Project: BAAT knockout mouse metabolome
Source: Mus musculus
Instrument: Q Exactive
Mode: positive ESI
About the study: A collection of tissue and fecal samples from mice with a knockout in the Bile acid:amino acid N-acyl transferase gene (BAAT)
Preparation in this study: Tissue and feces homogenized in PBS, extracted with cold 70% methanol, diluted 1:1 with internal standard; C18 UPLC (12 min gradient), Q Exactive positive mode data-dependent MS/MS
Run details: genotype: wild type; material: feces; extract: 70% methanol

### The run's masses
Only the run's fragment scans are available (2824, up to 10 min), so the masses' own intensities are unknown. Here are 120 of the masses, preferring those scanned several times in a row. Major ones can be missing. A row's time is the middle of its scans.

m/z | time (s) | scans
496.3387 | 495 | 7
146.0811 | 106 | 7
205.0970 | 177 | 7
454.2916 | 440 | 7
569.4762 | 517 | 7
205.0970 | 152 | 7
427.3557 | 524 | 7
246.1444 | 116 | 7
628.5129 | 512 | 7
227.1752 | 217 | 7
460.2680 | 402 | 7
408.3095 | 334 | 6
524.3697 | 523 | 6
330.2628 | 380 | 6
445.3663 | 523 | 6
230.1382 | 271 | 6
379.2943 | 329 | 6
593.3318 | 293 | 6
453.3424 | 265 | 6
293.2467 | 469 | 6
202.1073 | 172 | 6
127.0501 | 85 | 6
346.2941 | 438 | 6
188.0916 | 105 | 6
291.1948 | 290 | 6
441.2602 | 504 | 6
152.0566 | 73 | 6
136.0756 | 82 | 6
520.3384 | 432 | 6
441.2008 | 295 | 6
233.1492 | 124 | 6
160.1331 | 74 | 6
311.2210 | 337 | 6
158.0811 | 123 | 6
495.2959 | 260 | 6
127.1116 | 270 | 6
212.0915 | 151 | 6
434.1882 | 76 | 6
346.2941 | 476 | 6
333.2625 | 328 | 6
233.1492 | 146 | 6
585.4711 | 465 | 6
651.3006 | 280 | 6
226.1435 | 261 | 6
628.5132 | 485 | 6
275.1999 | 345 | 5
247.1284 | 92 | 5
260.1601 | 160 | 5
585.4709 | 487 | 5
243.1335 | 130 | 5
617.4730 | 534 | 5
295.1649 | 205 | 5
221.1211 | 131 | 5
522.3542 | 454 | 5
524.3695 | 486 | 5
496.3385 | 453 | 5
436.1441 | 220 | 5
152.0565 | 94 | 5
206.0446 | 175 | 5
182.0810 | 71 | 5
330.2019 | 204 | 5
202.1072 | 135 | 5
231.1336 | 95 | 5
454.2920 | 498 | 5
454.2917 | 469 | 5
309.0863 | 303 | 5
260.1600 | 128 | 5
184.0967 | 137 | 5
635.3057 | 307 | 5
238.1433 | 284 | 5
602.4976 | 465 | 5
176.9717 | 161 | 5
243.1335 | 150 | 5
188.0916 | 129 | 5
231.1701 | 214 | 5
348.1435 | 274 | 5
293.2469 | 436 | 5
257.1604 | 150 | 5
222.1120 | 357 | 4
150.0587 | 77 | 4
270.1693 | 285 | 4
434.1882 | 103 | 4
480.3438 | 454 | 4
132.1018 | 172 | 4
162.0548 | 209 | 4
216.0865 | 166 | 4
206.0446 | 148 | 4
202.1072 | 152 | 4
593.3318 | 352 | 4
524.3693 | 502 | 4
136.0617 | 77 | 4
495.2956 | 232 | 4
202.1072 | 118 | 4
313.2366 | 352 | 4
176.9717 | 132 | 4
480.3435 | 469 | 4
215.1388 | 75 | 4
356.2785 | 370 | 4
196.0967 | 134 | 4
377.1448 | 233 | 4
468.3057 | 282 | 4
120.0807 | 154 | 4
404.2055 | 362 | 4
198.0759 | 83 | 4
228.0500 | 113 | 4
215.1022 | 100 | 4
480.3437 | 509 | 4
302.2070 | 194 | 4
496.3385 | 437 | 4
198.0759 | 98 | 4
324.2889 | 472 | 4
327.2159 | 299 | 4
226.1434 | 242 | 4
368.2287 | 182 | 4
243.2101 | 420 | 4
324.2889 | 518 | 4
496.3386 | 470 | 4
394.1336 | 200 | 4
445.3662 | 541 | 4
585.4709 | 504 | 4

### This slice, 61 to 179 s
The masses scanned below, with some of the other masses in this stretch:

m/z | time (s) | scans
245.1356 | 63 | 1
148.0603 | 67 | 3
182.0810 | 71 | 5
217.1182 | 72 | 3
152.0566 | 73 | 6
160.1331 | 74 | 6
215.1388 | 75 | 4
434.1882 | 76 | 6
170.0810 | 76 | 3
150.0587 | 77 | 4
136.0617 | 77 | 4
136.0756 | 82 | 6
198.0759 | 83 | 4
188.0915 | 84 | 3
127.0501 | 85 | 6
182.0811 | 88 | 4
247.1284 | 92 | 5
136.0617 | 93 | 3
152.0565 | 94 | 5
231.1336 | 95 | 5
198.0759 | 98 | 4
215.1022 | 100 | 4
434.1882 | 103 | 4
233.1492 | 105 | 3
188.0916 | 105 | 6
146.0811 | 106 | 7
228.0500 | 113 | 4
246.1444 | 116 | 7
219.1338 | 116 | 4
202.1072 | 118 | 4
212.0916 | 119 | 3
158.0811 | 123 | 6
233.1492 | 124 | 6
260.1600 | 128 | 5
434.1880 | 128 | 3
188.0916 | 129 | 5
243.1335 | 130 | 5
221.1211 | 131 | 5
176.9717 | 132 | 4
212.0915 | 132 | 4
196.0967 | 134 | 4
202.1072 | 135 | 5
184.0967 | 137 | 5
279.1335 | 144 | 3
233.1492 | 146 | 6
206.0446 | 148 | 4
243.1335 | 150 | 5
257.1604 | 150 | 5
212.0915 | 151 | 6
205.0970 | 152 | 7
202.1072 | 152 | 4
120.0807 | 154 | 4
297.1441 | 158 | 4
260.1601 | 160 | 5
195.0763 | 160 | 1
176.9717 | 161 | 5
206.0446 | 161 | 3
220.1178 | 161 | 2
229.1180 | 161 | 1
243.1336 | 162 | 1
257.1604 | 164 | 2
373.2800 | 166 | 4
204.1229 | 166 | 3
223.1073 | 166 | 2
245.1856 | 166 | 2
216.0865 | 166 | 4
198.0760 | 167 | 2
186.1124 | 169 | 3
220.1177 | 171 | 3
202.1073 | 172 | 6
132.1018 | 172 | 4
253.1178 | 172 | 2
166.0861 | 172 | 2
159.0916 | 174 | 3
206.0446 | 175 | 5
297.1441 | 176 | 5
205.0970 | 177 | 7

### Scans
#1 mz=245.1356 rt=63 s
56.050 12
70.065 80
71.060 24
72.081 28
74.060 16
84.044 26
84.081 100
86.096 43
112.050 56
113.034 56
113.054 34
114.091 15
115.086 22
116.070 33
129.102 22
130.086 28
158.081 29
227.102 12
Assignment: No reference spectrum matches. No confident formula. Low-mass fragments fit 129.102 C6H13N2O+, 115.086 C5H11N2O+, 114.091 C6H12NO+, 112.050 C4H6N3O+, 86.096 C5H12N+, 84.081 C5H10N+, 84.044 C4H6NO+, 74.060 C3H8NO+, 72.081 C4H10N+, 71.060 C3H7N2+, 70.065 C4H8N+, 56.050 C3H6N+.

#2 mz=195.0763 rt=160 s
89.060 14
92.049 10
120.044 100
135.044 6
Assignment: C9H11N2O3+; most likely C9H10N2O3 as [M+H]+. No structure assigned.
Annotated peaks: 135.044 C8H7O2+ loss of CH4N2O | 120.044 C7H6NO+ loss of C2H5NO2 | 92.049 C6H6N+ loss of C3H5NO3

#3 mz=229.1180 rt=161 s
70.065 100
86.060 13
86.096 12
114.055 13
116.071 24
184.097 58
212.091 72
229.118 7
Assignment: C10H17N2O4+; most likely C10H16N2O4 as [M+H]+. No structure assigned.
Annotated peaks: 229.118 C10H17N2O4+ precursor | 212.091 C10H14NO4+ loss of NH3 | 184.097 C9H14NO3+ loss of CH3NO | 116.071 C5H10NO2+ loss of C5H7NO2 | 114.055 C5H8NO2+ loss of C5H9NO2 | 86.096 C5H12N+ loss of C5H5NO4 | 86.060 C4H8NO+ loss of C6H9NO3 | 70.065 C4H8N+ loss of C6H9NO4
Structure candidates for C10H16N2O4 [M+H]+, most likely first: NC(=O)CCCC(=O)N1CCCC1C(=O)O (in silico) 0.21 | other 0.79

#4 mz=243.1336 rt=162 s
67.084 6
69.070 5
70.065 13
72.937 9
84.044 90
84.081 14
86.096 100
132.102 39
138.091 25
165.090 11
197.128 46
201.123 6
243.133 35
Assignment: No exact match. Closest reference: Pyroglutamylvaline, CC(C)C(NC(=O)C1CCC(=O)N1)C(=O)O ([M+H]+ 229.1183), shifted by +14.0157 (+CH2). Ion C11H19N2O4+, neutral C11H18N2O4. Probably one more CH2 (methylated form or homolog); the site is not known. The scaffold is a hypothesis.
Annotated peaks: 243.133 C11H19N2O4+ precursor | 197.128 C10H17N2O2+ loss of CH2O2 | 138.091 C8H12NO+ loss of C3H7NO3 | 132.102 C6H14NO2+ loss of C5H5NO2 | 86.096 C5H12N+ loss of C6H7NO4 | 84.081 C5H10N+ loss of C6H9NO4 | 84.044 C4H6NO+ loss of C7H13NO3 | 70.065 C4H8N+ loss of C7H11NO4 | 69.070 C5H9+ loss of C6H10N2O4

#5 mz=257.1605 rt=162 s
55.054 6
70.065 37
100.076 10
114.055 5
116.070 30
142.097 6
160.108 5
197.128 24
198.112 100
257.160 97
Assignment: C11H21N4O3+; most likely C11H20N4O3 as [M+H]+. No structure assigned. Likely class: Carboxylic acids and derivatives.
Annotated peaks: 257.160 C11H21N4O3+ precursor | 198.112 C10H16NO3+ loss of CH5N3 | 197.128 C10H17N2O2+ loss of CH4N2O | 160.108 C6H14N3O2+ loss of C5H7NO | 142.097 C6H12N3O+ loss of C5H9NO2 | 116.070 C5H10NO2+ loss of C6H11N3O | 114.055 C5H8NO2+ loss of C6H13N3O | 100.076 C5H10NO+ loss of C6H11N3O2 | 70.065 C4H8N+ loss of C7H13N3O3 | 55.054 C4H7+
Structure candidates for C11H20N4O3 [M+H]+, most likely first: N=C(N)NCCCCC(=O)N1CCCC1C(=O)O (in silico) 0.20 | other 0.80

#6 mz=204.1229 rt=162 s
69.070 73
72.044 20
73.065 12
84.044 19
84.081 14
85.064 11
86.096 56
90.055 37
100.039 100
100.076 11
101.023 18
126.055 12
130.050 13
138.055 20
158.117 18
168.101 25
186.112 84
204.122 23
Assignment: Ion formula C9H18NO4+; adduct and structure open.
Annotated peaks: 204.122 C9H18NO4+ precursor | 186.112 C9H16NO3+ loss of H2O | 168.101 C9H14NO2+ loss of 2 H2O | 158.117 C8H16NO2+ loss of CH2O2 | 138.055 C7H8NO2+ | 130.050 C5H8NO3+ loss of C4H10O | 126.055 C6H8NO2+ | 101.023 C4H5O3+ loss of C5H13NO | 100.076 C5H10NO+ loss of C4H8O3 | 100.039 C4H6NO2+ loss of C5H12O2 | 90.055 C3H8NO2+ loss of C6H10O2 | 86.096 C5H12N+ loss of C4H6O4 | 85.064 C5H9O+ loss of C4H9NO3 | 84.081 C5H10N+ loss of C4H8O4 | 84.044 C4H6NO+ loss of C5H12O3 | 73.065 C4H9O+ loss of C5H9NO3 | 72.044 C3H6NO+ loss of C6H12O3 | 69.070 C5H9+ loss of C4H9NO4

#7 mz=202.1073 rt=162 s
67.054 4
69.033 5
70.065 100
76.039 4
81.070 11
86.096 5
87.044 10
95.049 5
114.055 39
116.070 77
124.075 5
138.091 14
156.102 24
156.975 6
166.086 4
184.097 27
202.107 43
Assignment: Level 3: related to the [M+H]+ ion of 3-hydroxypentanoyl proline, CCC(O)CC(=O)N1CCCC1C(=O)O, with -CH2 (-14.0157 Da). That gives C9H15NO4 ([M+H]+). Reads as one CH2 fewer (demethylated form or lower homolog). Treat the relationship as a lead only.
Annotated peaks: 202.107 C9H16NO4+ precursor | 184.097 C9H14NO3+ loss of H2O | 166.086 C9H12NO2+ loss of 2 H2O | 156.102 C8H14NO2+ loss of CH2O2 | 138.091 C8H12NO+ loss of CH2O2 + H2O | 124.075 C7H10NO+ loss of C2H6O3 | 116.070 C5H10NO2+ loss of C4H6O2 | 114.055 C5H8NO2+ loss of C4H8O2 | 87.044 C4H7O2+ loss of C5H9NO2 | 70.065 C4H8N+ loss of C5H8O4 | 69.033 C4H5O+ loss of C5H11NO3

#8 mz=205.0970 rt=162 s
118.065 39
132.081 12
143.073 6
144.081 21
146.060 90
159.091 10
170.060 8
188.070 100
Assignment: Tryptophan, C11H12N2O2, [M+H]+, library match (level 2). SMILES NC(Cc1c[nH]c2ccccc12)C(=O)O.
Annotated peaks: 188.070 C11H10NO2+ loss of NH3 | 170.060 C11H8NO+ loss of H2O + NH3 | 159.091 C10H11N2+ tryptophan immonium | 146.060 C9H8NO+ loss of C2H5NO | 144.081 C10H10N+ loss of CH3NO2 | 132.081 C9H10N+ (piece *Cc1c[nH]c2ccccc12) | 118.065 C8H8N+ (piece *c1c[nH]c2ccccc12)

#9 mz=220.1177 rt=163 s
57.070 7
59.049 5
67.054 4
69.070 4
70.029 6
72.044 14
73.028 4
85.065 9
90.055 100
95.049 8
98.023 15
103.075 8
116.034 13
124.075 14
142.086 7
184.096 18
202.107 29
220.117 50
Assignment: [M+H]+ of pantothenic acid (C9H17NO5); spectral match. CC(C)(CO)C(O)C(=O)NCCC(=O)O.
Annotated peaks: 220.117 C9H18NO5+ precursor | 202.107 C9H16NO4+ loss of H2O | 184.096 C9H14NO3+ loss of 2 H2O | 142.086 C7H12NO2+ loss of C2H6O3 | 124.075 C7H10NO+ | 116.034 C4H6NO3+ (piece *C(=O)NCCC(=O)O) | 103.075 C5H11O2+ (piece *C(O)C(C)(C)CO) | 98.023 C4H4NO2+ | 95.049 C6H7O+ | 90.055 C3H8NO2+ loss of C6H10O3 | 85.065 C5H9O+ loss of C4H9NO4 | 73.028 C3H5O2+ loss of C6H13NO3 | 72.044 C3H6NO+ loss of C6H12O4 | 70.029 C3H4NO+ loss of C6H14O4 | 69.070 C5H9+ loss of C4H9NO5 | 67.054 C5H7+ loss of C4H11NO5 | 59.049 C3H7O+ loss of C6H11NO4 | 57.070 C4H9+ loss of C5H9NO5

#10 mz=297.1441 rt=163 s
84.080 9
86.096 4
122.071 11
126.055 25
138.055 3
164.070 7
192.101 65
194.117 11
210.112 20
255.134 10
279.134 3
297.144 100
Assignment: C14H21N2O5+; most likely C14H20N2O5 as [M+H]+. No structure assigned.
Annotated peaks: 297.144 C14H21N2O5+ precursor | 279.134 C14H19N2O4+ loss of H2O | 255.134 C12H19N2O4+ loss of C2H2O | 210.112 C11H16NO3+ loss of C3H5NO2 | 194.117 C11H16NO2+ loss of C3H5NO3 | 192.101 C11H14NO2+ loss of C3H7NO3 | 164.070 C9H10NO2+ loss of C5H11NO3 | 138.055 C7H8NO2+ loss of C7H13NO3 | 126.055 C6H8NO2+ loss of C8H13NO3 | 86.096 C5H12N+ | 84.080 C5H10N+
Structure candidates for C14H20N2O5 [M+H]+, most likely first: CC(=O)NC(CCCCn1cc(O)c(=O)cc1C)C(=O)O (in silico) 0.07 | CC(=O)NC(CCCCn1ccc(=O)c(O)c1C)C(=O)O (in silico) 0.05 | CC(=O)NC(CCCCNCC(=O)c1ccco1)C(=O)O (in silico) 0.04 | other 0.84

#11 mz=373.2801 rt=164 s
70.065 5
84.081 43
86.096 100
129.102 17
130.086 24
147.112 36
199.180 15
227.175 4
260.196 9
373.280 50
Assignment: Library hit: isoleucylisoleucyllysine; C18H36N4O4; [M+H]+; CCC(C)C(N)C(=O)NC(C(=O)NC(CCCCN)C(=O)O)C(C)CC. A positional isomer or stereoisomer could give the same spectrum.
Annotated peaks: 373.280 C18H37N4O4+ precursor | 260.196 C12H26N3O3+ loss of C6H11NO | 227.175 C12H23N2O2+ loss of C6H14N2O2 | 199.180 C11H23N2O+ loss of C7H14N2O3 | 147.112 C6H15N2O2+ | 130.086 C6H12NO2+ | 129.102 C6H13N2O+ | 86.096 C5H12N+ | 84.081 C5H10N+ | 70.065 C4H8N+

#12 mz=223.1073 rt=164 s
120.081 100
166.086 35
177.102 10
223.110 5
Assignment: [M+H]+ of Glycyl-L-phenylalanine (C11H14N2O3); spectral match. NCC(=O)NC(Cc1ccccc1)C(=O)O.
Annotated peaks: 177.102 C10H13N2O+ loss of CH2O2 | 166.086 C9H12NO2+ (piece *NC(Cc1ccccc1)C(=O)O) | 120.081 C8H10N+ phenylalanine immonium

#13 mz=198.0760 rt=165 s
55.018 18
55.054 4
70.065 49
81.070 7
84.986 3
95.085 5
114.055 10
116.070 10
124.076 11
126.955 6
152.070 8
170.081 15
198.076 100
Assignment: Ion formula C9H12NO4+; adduct and structure open. Likely class: Carboxylic acids and derivatives.
Annotated peaks: 198.076 C9H12NO4+ precursor | 170.081 C8H12NO3+ loss of CO | 152.070 C8H10NO2+ loss of CH2O2 | 124.076 C7H10NO+ loss of C2H2O3 | 116.070 C5H10NO2+ loss of C4H2O2 | 114.055 C5H8NO2+ loss of C4H4O2 | 95.085 C7H11+ loss of C2HNO4 | 81.070 C6H9+ loss of C3H3NO4 | 70.065 C4H8N+ loss of C5H4O4 | 55.054 C4H7+ loss of C5H5NO4 | 55.018 C3H3O+ loss of C6H9NO3

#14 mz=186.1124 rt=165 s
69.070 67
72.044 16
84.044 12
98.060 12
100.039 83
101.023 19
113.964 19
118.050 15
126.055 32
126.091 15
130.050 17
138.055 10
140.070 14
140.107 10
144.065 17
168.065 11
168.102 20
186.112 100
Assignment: Ion formula C9H16NO3+; adduct and structure open.
Annotated peaks: 186.112 C9H16NO3+ precursor | 168.102 C9H14NO2+ loss of H2O | 144.065 C6H10NO3+ loss of C3H6 | 140.107 C8H14NO+ loss of CH2O2 | 140.070 C7H10NO2+ loss of C2H6O | 138.055 C7H8NO2+ | 130.050 C5H8NO3+ loss of C4H8 | 126.091 C7H12NO+ loss of C2H4O2 | 126.055 C6H8NO2+ loss of C3H8O | 118.050 C4H8NO3+ loss of C5H8 | 101.023 C4H5O3+ loss of C5H11N | 100.039 C4H6NO2+ loss of C5H10O | 98.060 C5H8NO+ loss of C4H8O2 | 84.044 C4H6NO+ loss of C5H10O2 | 72.044 C3H6NO+ loss of C6H10O2 | 69.070 C5H9+ loss of C4H7NO3

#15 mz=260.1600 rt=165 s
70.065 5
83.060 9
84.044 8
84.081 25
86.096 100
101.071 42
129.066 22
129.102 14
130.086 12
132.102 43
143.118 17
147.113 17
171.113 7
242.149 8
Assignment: Comes out with scan 4, and the two masses fit one molecule, C11H18N2O4, as [M+H]+ there and [M+NH4]+ here. The ion is then C11H22N3O4+.
Annotated peaks: 242.149 C11H20N3O3+ loss of H2O | 171.113 C8H15N2O2+ loss of C3H7NO2 | 147.113 C6H15N2O2+ loss of C5H7NO2 | 143.118 C7H15N2O+ loss of C4H7NO3 | 132.102 C6H14NO2+ loss of C5H8N2O2 | 130.086 C6H12NO2+ loss of C5H10N2O2 | 129.102 C6H13N2O+ loss of C5H9NO3 | 129.066 C5H9N2O2+ loss of C6H13NO2 | 101.071 C4H9N2O+ loss of C7H13NO3 | 86.096 C5H12N+ loss of C6H10N2O4 | 84.081 C5H10N+ loss of C6H12N2O4 | 84.044 C4H6NO+ loss of C7H16N2O3 | 83.060 C4H7N2+ loss of C7H15NO4 | 70.065 C4H8N+ loss of C7H14N2O4
Structure candidates for C11H21N3O4 [M+H]+, most likely first: Gln-Ile, CCC(C)C(NC(=O)C(N)CCC(N)=O)C(=O)O 0.13 | Gln-Leu, CC(C)CC(NC(=O)C(N)CCC(N)=O)C(=O)O 0.04 | other 0.83

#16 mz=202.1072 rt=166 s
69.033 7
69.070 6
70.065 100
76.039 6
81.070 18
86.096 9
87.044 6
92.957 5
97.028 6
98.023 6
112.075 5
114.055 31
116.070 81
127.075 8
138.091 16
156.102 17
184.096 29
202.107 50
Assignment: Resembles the [M+H]+ spectrum of 3-hydroxypentanoyl proline (CCC(O)CC(=O)N1CCCC1C(=O)O, m/z 216.1230); the precursor differs by -CH2. Formula C9H15NO4, [M+H]+. Reads as one CH2 fewer (demethylated form or lower homolog). The link is tentative.
Annotated peaks: 202.107 C9H16NO4+ precursor | 184.096 C9H14NO3+ loss of H2O | 156.102 C8H14NO2+ loss of CH2O2 | 138.091 C8H12NO+ loss of CH2O2 + H2O | 116.070 C5H10NO2+ loss of C4H6O2 | 114.055 C5H8NO2+ loss of C4H8O2 | 112.075 C6H10NO+ loss of C3H6O3 | 87.044 C4H7O2+ loss of C5H9NO2 | 70.065 C4H8N+ loss of C5H8O4 | 69.033 C4H5O+ loss of C5H11NO3

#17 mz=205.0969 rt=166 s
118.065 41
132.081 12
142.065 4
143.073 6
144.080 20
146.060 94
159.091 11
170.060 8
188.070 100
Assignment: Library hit: Tryptophan; C11H12N2O2; [M+H]+; NC(Cc1c[nH]c2ccccc12)C(=O)O.
Annotated peaks: 188.070 C11H10NO2+ loss of NH3 | 170.060 C11H8NO+ loss of H2O + NH3 | 159.091 C10H11N2+ tryptophan immonium | 146.060 C9H8NO+ loss of C2H5NO | 144.080 C10H10N+ loss of CH3NO2 | 142.065 C10H8N+ loss of CH5NO2 | 132.081 C9H10N+ (piece *Cc1c[nH]c2ccccc12) | 118.065 C8H8N+ (piece *c1c[nH]c2ccccc12)

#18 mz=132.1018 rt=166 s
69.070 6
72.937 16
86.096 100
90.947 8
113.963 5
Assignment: Ion formula C6H14NO2+; adduct and structure open. May be an in-source fragment.
Annotated peaks: 86.096 C5H12N+ loss of CH2O2 | 69.070 C5H9+ loss of CH5NO2

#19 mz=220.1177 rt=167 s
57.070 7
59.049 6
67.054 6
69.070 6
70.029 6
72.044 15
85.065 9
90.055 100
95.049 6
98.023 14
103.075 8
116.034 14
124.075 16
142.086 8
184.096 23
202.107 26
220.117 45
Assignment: Neutral formula C9H17NO5 ([M+H]+); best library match pantothenic acid, SMILES CC(C)(CO)C(O)C(=O)NCCC(=O)O.
Annotated peaks: 220.117 C9H18NO5+ precursor | 202.107 C9H16NO4+ loss of H2O | 184.096 C9H14NO3+ loss of 2 H2O | 142.086 C7H12NO2+ loss of C2H6O3 | 124.075 C7H10NO+ | 116.034 C4H6NO3+ (piece *C(=O)NCCC(=O)O) | 103.075 C5H11O2+ (piece *C(O)C(C)(C)CO) | 98.023 C4H4NO2+ | 95.049 C6H7O+ | 90.055 C3H8NO2+ loss of C6H10O3 | 85.065 C5H9O+ loss of C4H9NO4 | 72.044 C3H6NO+ loss of C6H12O4 | 70.029 C3H4NO+ loss of C6H14O4 | 69.070 C5H9+ loss of C4H9NO5 | 67.054 C5H7+ loss of C4H11NO5 | 59.049 C3H7O+ loss of C6H11NO4 | 57.070 C4H9+ loss of C5H9NO5

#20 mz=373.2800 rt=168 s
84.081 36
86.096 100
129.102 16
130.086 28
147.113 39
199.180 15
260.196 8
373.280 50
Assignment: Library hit: isoleucylisoleucyllysine; C18H36N4O4; [M+H]+; CCC(C)C(N)C(=O)NC(C(=O)NC(CCCCN)C(=O)O)C(C)CC. Regioisomers cannot be ruled out by MS2.
Annotated peaks: 373.280 C18H37N4O4+ precursor | 260.196 C12H26N3O3+ loss of C6H11NO | 199.180 C11H23N2O+ loss of C7H14N2O3 | 147.113 C6H15N2O2+ | 130.086 C6H12NO2+ | 129.102 C6H13N2O+ | 86.096 C5H12N+ | 84.081 C5H10N+

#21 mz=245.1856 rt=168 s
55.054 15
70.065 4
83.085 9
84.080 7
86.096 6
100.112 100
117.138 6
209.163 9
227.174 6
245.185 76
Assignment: Level 3: related to the [M+H]+ ion of a known compound, CCC=CCCCNCC(=O)NC(C(=O)O)C(C)C, with -C2H2 (-26.0157 Da). That gives C12H24N2O3 ([M+H]+). The formula is firmer than the structure.
Annotated peaks: 245.185 C12H25N2O3+ precursor | 100.112 C6H14N+ loss of C6H11NO3 | 86.096 C5H12N+ loss of C7H13NO3 | 84.080 C5H10N+ loss of C7H15NO3 | 83.085 C6H11+ loss of C6H14N2O3 | 70.065 C4H8N+ loss of C8H17NO3 | 55.054 C4H7+ loss of C8H18N2O3

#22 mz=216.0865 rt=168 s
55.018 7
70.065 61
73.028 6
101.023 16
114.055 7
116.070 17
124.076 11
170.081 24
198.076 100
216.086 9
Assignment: Likely Succinyl-L-proline, O=C(O)CCC(=O)N1CCCC1C(=O)O (C9H13NO5, [M+H]+). Likely class: Carboxylic acids and derivatives.
Annotated peaks: 216.086 C9H14NO5+ precursor | 198.076 C9H12NO4+ loss of H2O | 170.081 C8H12NO3+ loss of CH2O2 | 124.076 C7H10NO+ loss of C2H4O4 | 116.070 C5H10NO2+ (piece *N1CCCC1C(=O)O) | 114.055 C5H8NO2+ (piece *N1CCCC1C(=O)O) | 101.023 C4H5O3+ (piece *C(=O)CCC(=O)O) | 73.028 C3H5O2+ loss of C6H9NO3 | 70.065 C4H8N+ pyrrolinium (proline/pyrrolidine immonium) | 55.018 C3H3O+ loss of C6H11NO4
Structure candidates for C9H13NO5 [M+H]+, most likely first: Succinyl-L-proline, O=C(O)CCC(=O)N1CCCC1C(=O)O 0.78 | other 0.22

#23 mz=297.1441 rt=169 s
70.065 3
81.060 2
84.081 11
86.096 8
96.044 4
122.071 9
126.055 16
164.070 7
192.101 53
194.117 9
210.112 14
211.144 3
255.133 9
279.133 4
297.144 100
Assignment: C14H21N2O5+; most likely C14H20N2O5 as [M+H]+. No structure assigned.
Annotated peaks: 297.144 C14H21N2O5+ precursor | 279.133 C14H19N2O4+ loss of H2O | 255.133 C12H19N2O4+ loss of C2H2O | 211.144 C11H19N2O2+ loss of C3H2O3 | 210.112 C11H16NO3+ loss of C3H5NO2 | 194.117 C11H16NO2+ loss of C3H5NO3 | 192.101 C11H14NO2+ loss of C3H7NO3 | 164.070 C9H10NO2+ loss of C5H11NO3 | 126.055 C6H8NO2+ loss of C8H13NO3 | 96.044 C5H6NO+ | 86.096 C5H12N+ | 84.081 C5H10N+ | 70.065 C4H8N+
Structure candidates for C14H20N2O5 [M+H]+, most likely first: CC(=O)NC(CCCCn1cc(O)c(=O)cc1C)C(=O)O (in silico) 0.07 | CC(=O)NC(CCCCn1ccc(=O)c(O)c1C)C(=O)O (in silico) 0.05 | CC(=O)NC(CCCCNCC(=O)c1ccco1)C(=O)O (in silico) 0.04 | other 0.84

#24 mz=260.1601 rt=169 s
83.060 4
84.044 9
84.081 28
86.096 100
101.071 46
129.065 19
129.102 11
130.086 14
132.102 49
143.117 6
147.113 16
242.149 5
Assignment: Comes out with scan 4, and together they fit one molecule, C11H18N2O4, as [M+H]+ there and [M+NH4]+ here. That would make the ion C11H22N3O4+.
Annotated peaks: 242.149 C11H20N3O3+ loss of H2O | 147.113 C6H15N2O2+ loss of C5H7NO2 | 143.117 C7H15N2O+ loss of C4H7NO3 | 132.102 C6H14NO2+ loss of C5H8N2O2 | 130.086 C6H12NO2+ loss of C5H10N2O2 | 129.102 C6H13N2O+ loss of C5H9NO3 | 129.065 C5H9N2O2+ loss of C6H13NO2 | 101.071 C4H9N2O+ loss of C7H13NO3 | 86.096 C5H12N+ loss of C6H10N2O4 | 84.081 C5H10N+ loss of C6H12N2O4 | 84.044 C4H6NO+ loss of C7H16N2O3 | 83.060 C4H7N2+ loss of C7H15NO4

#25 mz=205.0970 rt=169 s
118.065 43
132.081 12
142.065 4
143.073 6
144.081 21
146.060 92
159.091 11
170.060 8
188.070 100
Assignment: [M+H]+, C11H12N2O2, C(=O)(O)C(N)Cc1c[nH]c2ccccc12, Tryptophan [level 2].
Annotated peaks: 188.070 C11H10NO2+ loss of NH3 | 170.060 C11H8NO+ loss of H2O + NH3 | 159.091 C10H11N2+ tryptophan immonium | 146.060 C9H8NO+ loss of C2H5NO | 144.081 C10H10N+ loss of CH3NO2 | 142.065 C10H8N+ loss of CH5NO2 | 132.081 C9H10N+ (piece *Cc1c[nH]c2ccccc12) | 118.065 C8H8N+ (piece *c1c[nH]c2ccccc12)

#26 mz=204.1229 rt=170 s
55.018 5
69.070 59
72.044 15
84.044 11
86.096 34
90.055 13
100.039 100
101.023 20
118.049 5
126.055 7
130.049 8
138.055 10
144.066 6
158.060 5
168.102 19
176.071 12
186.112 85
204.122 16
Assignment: Ion formula C9H18NO4+; adduct and structure open. Likely class: Fatty Acyls.
Annotated peaks: 204.122 C9H18NO4+ precursor | 186.112 C9H16NO3+ loss of H2O | 168.102 C9H14NO2+ loss of 2 H2O | 144.066 C6H10NO3+ loss of C3H8O | 138.055 C7H8NO2+ | 130.049 C5H8NO3+ loss of C4H10O | 126.055 C6H8NO2+ | 118.049 C4H8NO3+ loss of C5H10O | 101.023 C4H5O3+ loss of C5H13NO | 100.039 C4H6NO2+ loss of C5H12O2 | 90.055 C3H8NO2+ loss of C6H10O2 | 86.096 C5H12N+ loss of C4H6O4 | 84.044 C4H6NO+ loss of C5H12O3 | 72.044 C3H6NO+ loss of C6H12O3 | 69.070 C5H9+ loss of C4H9NO4 | 55.018 C3H3O+ loss of C6H15NO3

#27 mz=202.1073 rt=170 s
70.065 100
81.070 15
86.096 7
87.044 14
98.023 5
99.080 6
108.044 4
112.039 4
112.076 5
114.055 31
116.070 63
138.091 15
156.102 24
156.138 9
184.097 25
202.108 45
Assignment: Ion formula C9H16NO4+; adduct and structure open. Likely class: Carboxylic acids and derivatives.
Annotated peaks: 202.108 C9H16NO4+ precursor | 184.097 C9H14NO3+ loss of H2O | 156.102 C8H14NO2+ loss of CH2O2 | 138.091 C8H12NO+ loss of CH2O2 + H2O | 116.070 C5H10NO2+ loss of C4H6O2 | 114.055 C5H8NO2+ loss of C4H8O2 | 112.076 C6H10NO+ loss of C3H6O3 | 112.039 C5H6NO2+ loss of C4H10O2 | 108.044 C6H6NO+ | 99.080 C6H11O+ loss of C3H5NO3 | 98.023 C4H4NO2+ loss of C5H12O2 | 87.044 C4H7O2+ loss of C5H9NO2 | 86.096 C5H12N+ loss of C4H4O4 | 81.070 C6H9+ loss of C3H7NO4 | 70.065 C4H8N+ loss of C5H8O4

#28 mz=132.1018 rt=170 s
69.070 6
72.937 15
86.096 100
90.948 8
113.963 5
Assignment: Ion formula C6H14NO2+; adduct and structure open. Likely class: Carboxylic acids and derivatives. May be an in-source fragment.
Annotated peaks: 86.096 C5H12N+ loss of CH2O2 | 69.070 C5H9+ loss of CH5NO2

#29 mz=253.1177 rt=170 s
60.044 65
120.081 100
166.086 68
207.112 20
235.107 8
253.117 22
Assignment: Level 3: C12H16N2O4 | [M+H]+ | Ser-phe or isomer | NC(CO)C(=O)NC(Cc1ccccc1)C(=O)O.
Annotated peaks: 253.117 C12H17N2O4+ precursor | 235.107 C12H15N2O3+ loss of H2O | 207.112 C11H15N2O2+ loss of CH2O2 | 166.086 C9H12NO2+ loss of C3H5NO2 | 120.081 C8H10N+ loss of C4H7NO4 | 60.044 C2H6NO+ loss of C10H11NO3

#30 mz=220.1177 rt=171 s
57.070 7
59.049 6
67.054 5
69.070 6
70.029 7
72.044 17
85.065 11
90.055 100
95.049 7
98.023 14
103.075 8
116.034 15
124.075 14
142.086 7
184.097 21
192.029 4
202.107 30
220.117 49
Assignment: Putatively pantothenic acid (C9H17NO5, [M+H]+): CC(C)(CO)C(O)C(=O)NCCC(=O)O.
Annotated peaks: 220.117 C9H18NO5+ precursor | 202.107 C9H16NO4+ loss of H2O | 184.097 C9H14NO3+ loss of 2 H2O | 142.086 C7H12NO2+ loss of C2H6O3 | 124.075 C7H10NO+ | 116.034 C4H6NO3+ (piece *C(=O)NCCC(=O)O) | 103.075 C5H11O2+ (piece *C(O)C(C)(C)CO) | 98.023 C4H4NO2+ | 95.049 C6H7O+ | 90.055 C3H8NO2+ loss of C6H10O3 | 85.065 C5H9O+ loss of C4H9NO4 | 72.044 C3H6NO+ loss of C6H12O4 | 70.029 C3H4NO+ loss of C6H14O4 | 69.070 C5H9+ loss of C4H9NO5 | 67.054 C5H7+ loss of C4H11NO5 | 59.049 C3H7O+ loss of C6H11NO4 | 57.070 C4H9+ loss of C5H9NO5

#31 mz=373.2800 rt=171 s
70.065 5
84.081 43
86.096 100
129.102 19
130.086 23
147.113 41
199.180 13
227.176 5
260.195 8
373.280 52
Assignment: Level 2: isoleucylisoleucyllysine | C18H36N4O4 | [M+H]+ | NC(C(=O)NC(C(=O)NC(CCCCN)C(=O)O)C(C)CC)C(C)CC Stereochemistry is not determined.
Annotated peaks: 373.280 C18H37N4O4+ precursor | 227.176 C12H23N2O2+ loss of C6H14N2O2 | 199.180 C11H23N2O+ loss of C7H14N2O3 | 147.113 C6H15N2O2+ | 130.086 C6H12NO2+ | 129.102 C6H13N2O+ | 86.096 C5H12N+ | 84.081 C5H10N+ | 70.065 C4H8N+

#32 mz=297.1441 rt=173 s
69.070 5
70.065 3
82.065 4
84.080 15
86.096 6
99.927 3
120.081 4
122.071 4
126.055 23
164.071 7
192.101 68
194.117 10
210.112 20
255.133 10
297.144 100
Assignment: C14H21N2O5+; most likely C14H20N2O5 as [M+H]+. No structure assigned.
Annotated peaks: 297.144 C14H21N2O5+ precursor | 255.133 C12H19N2O4+ loss of C2H2O | 210.112 C11H16NO3+ loss of C3H5NO2 | 194.117 C11H16NO2+ loss of C3H5NO3 | 192.101 C11H14NO2+ loss of C3H7NO3 | 164.071 C9H10NO2+ loss of C5H11NO3 | 126.055 C6H8NO2+ loss of C8H13NO3 | 120.081 C8H10N+ loss of C6H11NO5 | 86.096 C5H12N+ | 84.080 C5H10N+ | 82.065 C5H8N+ | 70.065 C4H8N+ | 69.070 C5H9+
Structure candidates for C14H20N2O5 [M+H]+, most likely first: CC(=O)NC(CCCCn1cc(O)c(=O)cc1C)C(=O)O (in silico) 0.07 | CC(=O)NC(CCCCn1ccc(=O)c(O)c1C)C(=O)O (in silico) 0.05 | CC(=O)NC(CCCCNCC(=O)c1ccco1)C(=O)O (in silico) 0.04 | other 0.84

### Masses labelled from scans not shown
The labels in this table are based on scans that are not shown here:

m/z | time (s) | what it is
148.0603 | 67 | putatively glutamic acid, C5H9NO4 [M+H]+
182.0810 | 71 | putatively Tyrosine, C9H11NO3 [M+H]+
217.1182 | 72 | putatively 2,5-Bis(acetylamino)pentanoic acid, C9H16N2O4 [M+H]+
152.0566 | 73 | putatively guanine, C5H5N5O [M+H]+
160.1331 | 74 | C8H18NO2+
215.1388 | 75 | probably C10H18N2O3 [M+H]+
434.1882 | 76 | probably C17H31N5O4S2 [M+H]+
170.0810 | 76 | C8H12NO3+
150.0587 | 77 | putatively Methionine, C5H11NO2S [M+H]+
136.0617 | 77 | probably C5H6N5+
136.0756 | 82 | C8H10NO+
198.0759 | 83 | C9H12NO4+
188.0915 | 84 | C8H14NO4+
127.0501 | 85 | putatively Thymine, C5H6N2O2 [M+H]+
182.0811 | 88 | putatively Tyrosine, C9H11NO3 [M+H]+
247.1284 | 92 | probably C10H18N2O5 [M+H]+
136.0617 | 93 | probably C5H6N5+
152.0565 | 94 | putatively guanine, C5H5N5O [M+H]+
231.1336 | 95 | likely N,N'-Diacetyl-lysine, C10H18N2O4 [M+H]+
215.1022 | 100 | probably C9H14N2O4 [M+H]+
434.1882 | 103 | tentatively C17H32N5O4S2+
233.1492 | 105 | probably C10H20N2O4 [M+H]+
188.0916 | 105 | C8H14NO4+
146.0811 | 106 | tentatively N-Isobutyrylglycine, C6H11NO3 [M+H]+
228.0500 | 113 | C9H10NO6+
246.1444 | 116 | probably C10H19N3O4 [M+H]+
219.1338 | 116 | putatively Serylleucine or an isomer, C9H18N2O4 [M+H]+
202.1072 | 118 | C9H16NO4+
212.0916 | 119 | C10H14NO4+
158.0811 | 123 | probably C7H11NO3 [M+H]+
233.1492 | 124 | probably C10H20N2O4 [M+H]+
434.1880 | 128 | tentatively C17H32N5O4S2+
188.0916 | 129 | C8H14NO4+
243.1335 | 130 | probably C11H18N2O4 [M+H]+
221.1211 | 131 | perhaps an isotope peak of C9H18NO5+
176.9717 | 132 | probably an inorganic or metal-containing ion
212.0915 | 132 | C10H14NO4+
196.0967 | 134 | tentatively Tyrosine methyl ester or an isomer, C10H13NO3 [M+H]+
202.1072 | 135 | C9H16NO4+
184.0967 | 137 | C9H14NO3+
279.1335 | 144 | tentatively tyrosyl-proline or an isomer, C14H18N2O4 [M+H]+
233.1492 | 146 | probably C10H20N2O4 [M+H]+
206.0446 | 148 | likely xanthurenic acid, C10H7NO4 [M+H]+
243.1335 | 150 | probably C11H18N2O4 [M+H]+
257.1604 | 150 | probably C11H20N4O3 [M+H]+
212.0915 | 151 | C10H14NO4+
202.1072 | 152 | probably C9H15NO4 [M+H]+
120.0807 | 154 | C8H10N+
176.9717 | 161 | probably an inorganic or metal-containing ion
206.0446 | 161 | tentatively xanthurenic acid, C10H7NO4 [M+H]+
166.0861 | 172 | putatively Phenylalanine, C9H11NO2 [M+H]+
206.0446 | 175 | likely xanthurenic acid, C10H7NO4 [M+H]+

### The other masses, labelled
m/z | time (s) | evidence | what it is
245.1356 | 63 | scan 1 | unassigned
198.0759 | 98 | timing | probably [M+H-NH3]+ of the molecule that gives 215.1022 (C9H14N2O4)
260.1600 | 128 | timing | probably [M+NH4]+ of the molecule that gives 243.1335 (C11H18N2O4)
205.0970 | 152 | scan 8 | putatively Tryptophan, C11H12N2O2 [M+H]+
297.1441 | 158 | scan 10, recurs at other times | probably C14H20N2O5 [M+H]+ (perhaps background, or a peak's tail)
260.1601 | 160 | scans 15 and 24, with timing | probably [M+NH4]+ of the molecule that gives 243.1336 (C11H18N2O4)
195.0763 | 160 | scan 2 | probably C9H10N2O3 [M+H]+
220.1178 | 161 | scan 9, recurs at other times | putatively pantothenic acid, C9H17NO5 [M+H]+ (perhaps background, or a peak's tail)
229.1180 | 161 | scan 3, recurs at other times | probably C10H16N2O4 [M+H]+ (perhaps background, or a peak's tail)
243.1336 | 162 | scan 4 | probably C11H18N2O4 [M+H]+
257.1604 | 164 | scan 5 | probably C11H20N4O3 [M+H]+
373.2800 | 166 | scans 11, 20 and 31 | putatively isoleucylisoleucyllysine or an isomer, C18H36N4O4 [M+H]+
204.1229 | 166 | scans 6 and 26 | C9H18NO4+
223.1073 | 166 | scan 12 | putatively Glycyl-L-phenylalanine, C11H14N2O3 [M+H]+
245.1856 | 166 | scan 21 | probably C12H24N2O3 [M+H]+
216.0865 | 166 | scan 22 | likely Succinyl-L-proline, C9H13NO5 [M+H]+
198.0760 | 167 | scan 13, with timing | probably [M+H-H2O]+ of the molecule that gives 216.0865 (likely Succinyl-L-proline)
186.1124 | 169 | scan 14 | C9H16NO3+
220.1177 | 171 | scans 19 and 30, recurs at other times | putatively pantothenic acid, C9H17NO5 [M+H]+ (perhaps background, or a peak's tail)
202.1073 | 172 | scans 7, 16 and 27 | probably C9H15NO4 [M+H]+
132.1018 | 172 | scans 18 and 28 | C6H14NO2+
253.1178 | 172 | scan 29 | tentatively Ser-phe or an isomer, C12H16N2O4 [M+H]+
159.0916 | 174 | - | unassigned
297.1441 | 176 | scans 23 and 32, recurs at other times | probably C14H20N2O5 [M+H]+ (perhaps background, or a peak's tail)
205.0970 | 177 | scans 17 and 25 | putatively Tryptophan, C11H12N2O2 [M+H]+

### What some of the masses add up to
- At 100 s, 2 masses probably come from one molecule, C9H14N2O4: 215.1022 [M+H]+ and 198.0759 [M+H-NH3]+.
- At 130 s, 2 masses probably come from one molecule, C11H18N2O4: 243.1335 [M+H]+ and 260.1600 [M+NH4]+.
- At 162 s, 2 masses probably come from one molecule, C11H18N2O4: 243.1336 [M+H]+ and 260.1601 [M+NH4]+.
- At 166 s, 2 masses probably come from one molecule, likely Succinyl-L-proline (C9H13NO5): 216.0865 [M+H]+ and 198.0760 [M+H-H2O]+.